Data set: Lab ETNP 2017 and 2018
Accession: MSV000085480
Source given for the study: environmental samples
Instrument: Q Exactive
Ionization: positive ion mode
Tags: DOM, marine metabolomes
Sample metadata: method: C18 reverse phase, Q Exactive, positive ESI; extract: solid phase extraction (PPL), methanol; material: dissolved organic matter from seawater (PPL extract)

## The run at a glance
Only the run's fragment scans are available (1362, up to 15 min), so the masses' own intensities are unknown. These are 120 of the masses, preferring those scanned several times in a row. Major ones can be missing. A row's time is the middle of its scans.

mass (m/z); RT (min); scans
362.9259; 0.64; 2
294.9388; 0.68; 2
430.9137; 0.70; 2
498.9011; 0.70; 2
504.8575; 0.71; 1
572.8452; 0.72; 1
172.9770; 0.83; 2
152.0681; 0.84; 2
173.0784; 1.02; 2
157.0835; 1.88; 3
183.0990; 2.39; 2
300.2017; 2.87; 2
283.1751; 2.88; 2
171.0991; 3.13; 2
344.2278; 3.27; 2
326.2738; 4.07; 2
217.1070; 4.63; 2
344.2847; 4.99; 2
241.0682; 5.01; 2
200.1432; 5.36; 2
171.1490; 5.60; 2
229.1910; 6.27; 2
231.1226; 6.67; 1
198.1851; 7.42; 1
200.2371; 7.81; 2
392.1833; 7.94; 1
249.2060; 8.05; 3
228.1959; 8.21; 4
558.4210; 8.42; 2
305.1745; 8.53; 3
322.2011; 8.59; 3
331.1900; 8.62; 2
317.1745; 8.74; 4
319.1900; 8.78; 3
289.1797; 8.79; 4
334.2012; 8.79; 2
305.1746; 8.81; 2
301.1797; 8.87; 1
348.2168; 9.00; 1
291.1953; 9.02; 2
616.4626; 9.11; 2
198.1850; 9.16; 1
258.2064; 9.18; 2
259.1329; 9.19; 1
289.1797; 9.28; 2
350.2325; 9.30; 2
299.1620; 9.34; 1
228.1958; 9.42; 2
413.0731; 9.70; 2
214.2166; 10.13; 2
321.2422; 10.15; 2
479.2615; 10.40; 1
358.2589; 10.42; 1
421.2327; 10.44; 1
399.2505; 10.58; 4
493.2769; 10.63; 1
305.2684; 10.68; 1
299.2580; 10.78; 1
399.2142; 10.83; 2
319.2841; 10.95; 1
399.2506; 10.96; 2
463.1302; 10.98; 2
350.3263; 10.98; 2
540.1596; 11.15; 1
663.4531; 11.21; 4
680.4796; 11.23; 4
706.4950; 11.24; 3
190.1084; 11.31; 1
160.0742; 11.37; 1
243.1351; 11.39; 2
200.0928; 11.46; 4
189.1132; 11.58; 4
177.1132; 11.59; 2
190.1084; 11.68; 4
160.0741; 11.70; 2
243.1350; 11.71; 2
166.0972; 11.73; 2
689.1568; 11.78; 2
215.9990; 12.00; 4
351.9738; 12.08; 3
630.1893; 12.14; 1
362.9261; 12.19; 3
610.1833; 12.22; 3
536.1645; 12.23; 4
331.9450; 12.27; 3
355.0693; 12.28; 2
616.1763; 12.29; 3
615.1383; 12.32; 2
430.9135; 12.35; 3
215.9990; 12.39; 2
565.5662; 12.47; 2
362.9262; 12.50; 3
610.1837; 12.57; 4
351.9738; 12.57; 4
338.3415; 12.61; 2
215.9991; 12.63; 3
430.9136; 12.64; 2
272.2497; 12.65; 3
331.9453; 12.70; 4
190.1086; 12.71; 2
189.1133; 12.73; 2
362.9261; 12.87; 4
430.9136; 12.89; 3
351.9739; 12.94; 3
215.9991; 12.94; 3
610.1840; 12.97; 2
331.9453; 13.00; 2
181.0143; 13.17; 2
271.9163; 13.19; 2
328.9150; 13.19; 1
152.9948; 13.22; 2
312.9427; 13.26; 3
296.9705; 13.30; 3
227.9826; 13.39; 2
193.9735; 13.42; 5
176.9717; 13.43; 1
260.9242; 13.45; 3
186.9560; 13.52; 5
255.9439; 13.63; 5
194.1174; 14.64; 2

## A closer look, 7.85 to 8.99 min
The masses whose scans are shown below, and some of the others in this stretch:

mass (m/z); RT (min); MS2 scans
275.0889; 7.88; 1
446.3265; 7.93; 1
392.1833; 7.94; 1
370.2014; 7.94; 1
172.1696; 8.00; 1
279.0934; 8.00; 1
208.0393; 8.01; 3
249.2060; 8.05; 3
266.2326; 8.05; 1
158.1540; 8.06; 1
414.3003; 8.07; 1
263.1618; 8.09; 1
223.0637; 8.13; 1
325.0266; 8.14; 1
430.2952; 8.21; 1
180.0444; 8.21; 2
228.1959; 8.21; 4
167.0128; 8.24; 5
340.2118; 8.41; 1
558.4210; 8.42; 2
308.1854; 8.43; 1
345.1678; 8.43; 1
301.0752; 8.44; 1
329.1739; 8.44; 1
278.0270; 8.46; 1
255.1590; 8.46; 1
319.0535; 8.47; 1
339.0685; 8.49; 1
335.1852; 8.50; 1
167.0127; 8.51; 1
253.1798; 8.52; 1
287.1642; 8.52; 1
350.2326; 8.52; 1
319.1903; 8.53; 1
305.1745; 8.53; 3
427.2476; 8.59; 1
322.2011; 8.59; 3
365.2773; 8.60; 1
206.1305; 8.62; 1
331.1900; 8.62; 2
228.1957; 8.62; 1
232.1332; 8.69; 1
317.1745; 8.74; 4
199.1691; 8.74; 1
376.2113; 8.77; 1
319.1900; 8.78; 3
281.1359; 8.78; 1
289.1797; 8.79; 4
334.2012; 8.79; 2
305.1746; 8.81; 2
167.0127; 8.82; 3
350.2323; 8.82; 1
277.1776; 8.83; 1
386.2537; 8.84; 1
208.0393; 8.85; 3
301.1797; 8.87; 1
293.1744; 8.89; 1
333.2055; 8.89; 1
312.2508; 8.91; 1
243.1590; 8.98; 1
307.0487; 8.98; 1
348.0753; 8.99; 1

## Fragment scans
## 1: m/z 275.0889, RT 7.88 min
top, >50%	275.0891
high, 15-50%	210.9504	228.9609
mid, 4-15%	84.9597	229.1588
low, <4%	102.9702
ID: Reads as inorganic or metal-containing ion. This scan alone may not settle the call.

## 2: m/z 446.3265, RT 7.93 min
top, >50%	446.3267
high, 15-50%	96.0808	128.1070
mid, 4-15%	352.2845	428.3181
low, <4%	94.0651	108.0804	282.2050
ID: Composition C27H44NO4+; not identified further.

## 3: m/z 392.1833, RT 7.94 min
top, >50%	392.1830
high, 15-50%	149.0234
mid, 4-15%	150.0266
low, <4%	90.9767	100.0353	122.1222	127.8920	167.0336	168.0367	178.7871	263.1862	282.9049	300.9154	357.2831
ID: Composition C22H27NNaO4+; not identified further. This ion alone may not settle the call.

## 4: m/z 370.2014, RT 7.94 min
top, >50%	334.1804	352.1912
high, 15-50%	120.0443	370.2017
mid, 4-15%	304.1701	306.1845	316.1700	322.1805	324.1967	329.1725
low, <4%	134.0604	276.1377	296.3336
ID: Composition C22H28NO4+; not identified further.

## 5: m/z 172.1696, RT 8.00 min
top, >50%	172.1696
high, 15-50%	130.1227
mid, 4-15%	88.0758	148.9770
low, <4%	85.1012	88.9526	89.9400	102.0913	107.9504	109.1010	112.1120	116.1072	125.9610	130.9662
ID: Likely formula C10H21NO ([M+H]+, ion C10H22NO+).
Possible structures for C10H21NO [M+H]+ (probability):
N-propylheptanamide, CCCCCCC(=O)NCCC, p=0.44
something else, p=0.56

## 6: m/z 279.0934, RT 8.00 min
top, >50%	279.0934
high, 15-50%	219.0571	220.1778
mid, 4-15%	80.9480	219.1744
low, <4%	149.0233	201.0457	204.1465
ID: Ion formula probably C18H16OP+. This scan alone may not settle the call.

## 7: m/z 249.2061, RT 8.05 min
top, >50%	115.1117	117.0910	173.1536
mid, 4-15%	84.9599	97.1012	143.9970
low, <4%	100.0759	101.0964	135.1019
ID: Likely formula C13H28O4 ([M+H]+, ion C13H29O4+). Likely class: Organooxygen compounds.

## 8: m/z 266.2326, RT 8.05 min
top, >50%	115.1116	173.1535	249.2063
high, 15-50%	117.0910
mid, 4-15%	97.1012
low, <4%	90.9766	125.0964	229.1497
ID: Comes out with scan 7, and the two masses fit one molecule, C13H28O4, as [M+H]+ there and [M+NH4]+ here. [M+NH4]+ of C13H28O4, probably Tri(propylene glycol) butyl ether, CCCCOCC(C)OCC(C)OCC(C)O. Likely class: Organooxygen compounds.
Possible structures for C13H28O4 [M+NH4]+ (probability):
Tri(propylene glycol) butyl ether, CCCCOCC(C)OCC(C)OCC(C)O, p=0.71
3-[3-(3-butoxypropoxy)propoxy]propan-1-ol, CCCCOCCCOCCCOCCCO, p=0.08
something else, p=0.21

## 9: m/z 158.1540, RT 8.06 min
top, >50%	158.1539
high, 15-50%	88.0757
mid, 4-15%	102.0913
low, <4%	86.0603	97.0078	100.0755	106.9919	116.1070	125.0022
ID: Likely formula C9H19NO ([M+H]+, ion C9H20NO+).

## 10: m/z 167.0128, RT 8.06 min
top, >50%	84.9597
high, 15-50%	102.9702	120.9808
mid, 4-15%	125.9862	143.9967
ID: Reads as inorganic or metal-containing ion.

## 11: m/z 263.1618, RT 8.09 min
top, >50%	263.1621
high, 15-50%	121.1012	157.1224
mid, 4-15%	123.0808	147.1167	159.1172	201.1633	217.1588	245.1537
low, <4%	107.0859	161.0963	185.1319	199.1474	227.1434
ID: Composition C14H24NaO3+; not identified further. This ion alone may not settle the call.

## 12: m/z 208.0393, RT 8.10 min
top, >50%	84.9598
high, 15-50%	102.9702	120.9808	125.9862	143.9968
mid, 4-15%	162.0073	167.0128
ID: Probably not a sample metabolite as such: calcium adduct ion, CaC7H10N3O2+.

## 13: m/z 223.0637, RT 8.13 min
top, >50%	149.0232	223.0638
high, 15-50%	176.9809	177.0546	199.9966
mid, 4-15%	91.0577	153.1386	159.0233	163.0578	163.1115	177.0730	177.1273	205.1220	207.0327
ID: Ion formula probably C9H19S3+. This scan alone may not settle the call.

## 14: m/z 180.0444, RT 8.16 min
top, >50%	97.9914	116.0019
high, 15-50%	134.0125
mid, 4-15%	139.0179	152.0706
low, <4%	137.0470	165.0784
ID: Probably not a sample metabolite as such: calcium adduct ion, CaC6H10N3O+.

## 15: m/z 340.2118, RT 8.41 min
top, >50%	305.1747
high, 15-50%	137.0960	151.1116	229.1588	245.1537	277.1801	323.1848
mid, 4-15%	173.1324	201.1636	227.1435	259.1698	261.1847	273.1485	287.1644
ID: Likely formula C18H26O5 ([M+NH4]+, ion C18H30NO5+).

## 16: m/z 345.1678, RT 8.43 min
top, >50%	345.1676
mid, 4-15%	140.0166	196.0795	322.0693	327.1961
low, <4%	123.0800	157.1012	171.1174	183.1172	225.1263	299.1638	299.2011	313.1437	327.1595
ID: Comes out with scan 15, and together they fit one molecule, C18H26O5, as [M+NH4]+ there and [M+Na]+ here. Going by this scan only: Composition C20H25O5+; not identified further. This scan alone may not settle the call.

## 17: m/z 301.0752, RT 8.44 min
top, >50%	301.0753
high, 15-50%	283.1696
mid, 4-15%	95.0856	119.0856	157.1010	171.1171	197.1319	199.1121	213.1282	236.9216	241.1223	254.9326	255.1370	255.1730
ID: Ion formula probably C14H13N4O2S+. This scan alone may not settle the call.

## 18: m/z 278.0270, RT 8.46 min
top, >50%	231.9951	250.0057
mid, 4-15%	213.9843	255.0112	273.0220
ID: Reads as metal adduct ion.

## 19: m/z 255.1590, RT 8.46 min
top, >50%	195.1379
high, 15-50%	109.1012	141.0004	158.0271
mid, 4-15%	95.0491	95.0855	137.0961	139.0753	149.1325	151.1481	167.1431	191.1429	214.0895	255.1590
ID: Likely formula C14H22O4 ([M+H]+, ion C14H23O4+).

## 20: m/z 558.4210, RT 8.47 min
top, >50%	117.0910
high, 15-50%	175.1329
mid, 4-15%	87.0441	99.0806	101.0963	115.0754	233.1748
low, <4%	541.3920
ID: Tentatively PPG (9), CC(O)COC(C)COC(C)COC(C)COC(C)COC(C)COC(C)COC(C)COC(C)CO (C27H56O10, [M+NH4]+). Likely class: Organooxygen compounds.
Possible structures for C27H56O10 [M+NH4]+ (probability):
PPG (9), CC(O)COC(C)COC(C)COC(C)COC(C)COC(C)COC(C)COC(C)COC(C)CO, p=0.67
something else, p=0.33

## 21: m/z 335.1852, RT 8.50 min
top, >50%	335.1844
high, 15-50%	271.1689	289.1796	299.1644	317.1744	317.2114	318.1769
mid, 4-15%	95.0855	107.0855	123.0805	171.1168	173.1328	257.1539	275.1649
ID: Likely formula C19H26O5 ([M+H]+, ion C19H27O5+).

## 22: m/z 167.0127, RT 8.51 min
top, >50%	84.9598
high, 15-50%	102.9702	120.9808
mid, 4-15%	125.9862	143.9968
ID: Reads as inorganic or metal-containing ion.

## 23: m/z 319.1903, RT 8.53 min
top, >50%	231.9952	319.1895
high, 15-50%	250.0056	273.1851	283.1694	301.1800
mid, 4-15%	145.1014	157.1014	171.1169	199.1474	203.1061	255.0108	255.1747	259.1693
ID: Composition C19H27O4+; not identified further.

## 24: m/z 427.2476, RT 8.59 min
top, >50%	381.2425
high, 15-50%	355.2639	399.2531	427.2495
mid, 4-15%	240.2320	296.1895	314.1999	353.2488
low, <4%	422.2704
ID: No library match. Formula: undetermined. Mass differences fit CO to 399.2531, CH2O2 to 381.2425.

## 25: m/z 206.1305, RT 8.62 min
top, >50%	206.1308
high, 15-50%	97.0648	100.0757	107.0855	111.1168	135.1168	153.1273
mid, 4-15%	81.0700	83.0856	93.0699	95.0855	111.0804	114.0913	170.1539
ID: Ion formula probably C10H21ClNO+.

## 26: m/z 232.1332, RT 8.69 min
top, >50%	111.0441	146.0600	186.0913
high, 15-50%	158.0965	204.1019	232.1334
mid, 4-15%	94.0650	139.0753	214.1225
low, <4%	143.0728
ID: Likely formula C14H17NO2 ([M+H]+, ion C14H18NO2+).

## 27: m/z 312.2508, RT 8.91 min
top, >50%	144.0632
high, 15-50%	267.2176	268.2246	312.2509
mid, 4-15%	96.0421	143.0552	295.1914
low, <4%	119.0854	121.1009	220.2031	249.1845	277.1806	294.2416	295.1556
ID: Ion formula probably C16H35NNaO3+. This ion alone may not settle the call.

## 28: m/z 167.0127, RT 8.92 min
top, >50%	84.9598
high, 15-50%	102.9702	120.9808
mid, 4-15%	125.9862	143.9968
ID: Reads as inorganic or metal-containing ion.

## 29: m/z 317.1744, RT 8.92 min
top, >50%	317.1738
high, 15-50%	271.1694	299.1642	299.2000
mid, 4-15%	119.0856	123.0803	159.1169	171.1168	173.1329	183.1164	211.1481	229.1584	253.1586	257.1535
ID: Likely formula C19H24O4 ([M+H]+, ion C19H25O4+).

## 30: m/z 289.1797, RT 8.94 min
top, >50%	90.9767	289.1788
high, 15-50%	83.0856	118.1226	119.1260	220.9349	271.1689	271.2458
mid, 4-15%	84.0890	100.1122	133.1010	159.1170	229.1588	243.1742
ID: Ion formula probably C18H25O3+. Some main peaks are unassigned, so the spectrum may be mixed.

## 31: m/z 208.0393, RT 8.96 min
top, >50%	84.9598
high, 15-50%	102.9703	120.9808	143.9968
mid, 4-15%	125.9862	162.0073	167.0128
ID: Probably not a sample metabolite as such: calcium adduct ion, CaC7H10N3O2+.

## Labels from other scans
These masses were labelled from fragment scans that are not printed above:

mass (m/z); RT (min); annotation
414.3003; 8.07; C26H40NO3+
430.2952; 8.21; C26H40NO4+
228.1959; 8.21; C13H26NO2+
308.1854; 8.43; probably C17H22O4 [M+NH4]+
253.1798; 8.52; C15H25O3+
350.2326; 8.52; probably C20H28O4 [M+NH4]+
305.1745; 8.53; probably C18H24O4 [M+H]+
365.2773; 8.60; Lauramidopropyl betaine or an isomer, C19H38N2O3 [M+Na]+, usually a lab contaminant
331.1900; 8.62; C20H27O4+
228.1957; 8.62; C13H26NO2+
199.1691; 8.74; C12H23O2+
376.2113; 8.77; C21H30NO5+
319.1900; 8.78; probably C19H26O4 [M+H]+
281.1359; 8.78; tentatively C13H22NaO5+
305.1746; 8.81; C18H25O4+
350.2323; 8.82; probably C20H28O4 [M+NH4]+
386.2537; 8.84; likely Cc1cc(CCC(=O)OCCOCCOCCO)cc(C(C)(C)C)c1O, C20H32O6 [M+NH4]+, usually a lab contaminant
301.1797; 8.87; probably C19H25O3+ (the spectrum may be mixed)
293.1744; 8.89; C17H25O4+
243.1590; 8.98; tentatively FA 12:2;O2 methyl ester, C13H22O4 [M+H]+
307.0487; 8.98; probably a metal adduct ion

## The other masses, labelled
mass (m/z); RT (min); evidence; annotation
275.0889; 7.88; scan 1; probably an inorganic or metal-containing ion
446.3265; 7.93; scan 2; C27H44NO4+
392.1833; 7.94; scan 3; probably C22H27NNaO4+
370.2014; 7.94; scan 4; C22H28NO4+
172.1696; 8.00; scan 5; probably C10H21NO [M+H]+
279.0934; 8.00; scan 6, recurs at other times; tentatively C18H16OP+ (perhaps background, or a peak's tail)
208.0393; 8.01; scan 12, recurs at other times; probably a calcium adduct ion (perhaps background, or a peak's tail)
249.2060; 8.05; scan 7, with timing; probably [M+H]+ of the molecule that gives 266.2326 (likely Tri(propylene glycol) butyl ether), usually a lab contaminant
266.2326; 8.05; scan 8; likely Tri(propylene glycol) butyl ether, C13H28O4 [M+NH4]+, usually a lab contaminant
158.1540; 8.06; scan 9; probably C9H19NO [M+H]+
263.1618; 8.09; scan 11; probably C14H24NaO3+
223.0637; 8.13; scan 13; tentatively C9H19S3+
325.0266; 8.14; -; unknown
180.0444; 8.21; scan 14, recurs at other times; probably a calcium adduct ion (perhaps background, or a peak's tail)
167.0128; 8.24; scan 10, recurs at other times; probably an inorganic or metal-containing ion (perhaps background, or a peak's tail)
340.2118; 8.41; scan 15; probably C18H26O5 [M+NH4]+
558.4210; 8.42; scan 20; tentatively PPG (9), C27H56O10 [M+NH4]+, usually a lab contaminant
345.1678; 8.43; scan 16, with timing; probably C20H25O5+, though it may just be [M+Na]+ of the molecule that gives 340.2118 (C18H26O5)
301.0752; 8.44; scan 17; tentatively C14H13N4O2S+
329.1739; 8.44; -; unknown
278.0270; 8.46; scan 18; probably a metal adduct ion
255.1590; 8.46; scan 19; probably C14H22O4 [M+H]+
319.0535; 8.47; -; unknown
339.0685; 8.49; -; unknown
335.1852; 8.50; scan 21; probably C19H26O5 [M+H]+
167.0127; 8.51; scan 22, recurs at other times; probably an inorganic or metal-containing ion (perhaps background, or a peak's tail)
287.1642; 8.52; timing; probably [M+H-H2O]+ of the molecule that gives 305.1745 (C18H24O4)
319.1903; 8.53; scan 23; C19H27O4+
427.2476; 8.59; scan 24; unknown
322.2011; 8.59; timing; probably [M+NH4]+ of the molecule that gives 305.1745 (C18H24O4)
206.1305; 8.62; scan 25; tentatively C10H21ClNO+
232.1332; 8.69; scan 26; probably C14H17NO2 [M+H]+
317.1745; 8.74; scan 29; probably C19H24O4 [M+H]+
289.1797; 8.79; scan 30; tentatively C18H25O3+ (the spectrum may be mixed)
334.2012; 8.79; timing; probably [M+NH4]+ of the molecule that gives 317.1745 (C19H24O4)
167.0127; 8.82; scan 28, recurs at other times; probably an inorganic or metal-containing ion (perhaps background, or a peak's tail)
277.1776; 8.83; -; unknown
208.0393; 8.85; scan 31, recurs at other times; probably a calcium adduct ion (perhaps background, or a peak's tail)
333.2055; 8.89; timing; probably [M+H]+ of the molecule that gives 350.2323 (C20H28O4)
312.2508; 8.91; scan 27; tentatively C16H35NNaO3+
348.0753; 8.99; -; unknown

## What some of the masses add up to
- At 8.05 min, 2 masses probably come from one molecule, likely Tri(propylene glycol) butyl ether (C13H28O4), usually a lab contaminant: 266.2326 [M+NH4]+ and 249.2060 [M+H]+.
- At 8.53 min, 3 masses probably come from one molecule, C18H24O4: 305.1745 [M+H]+, 322.2011 [M+NH4]+ and 287.1642 [M+H-H2O]+.
- At 8.74 min, 2 masses probably come from one molecule, C19H24O4: 317.1745 [M+H]+ and 334.2012 [M+NH4]+.
- At 8.82 min, 2 masses probably come from one molecule, C20H28O4: 350.2323 [M+NH4]+ and 333.2055 [M+H]+.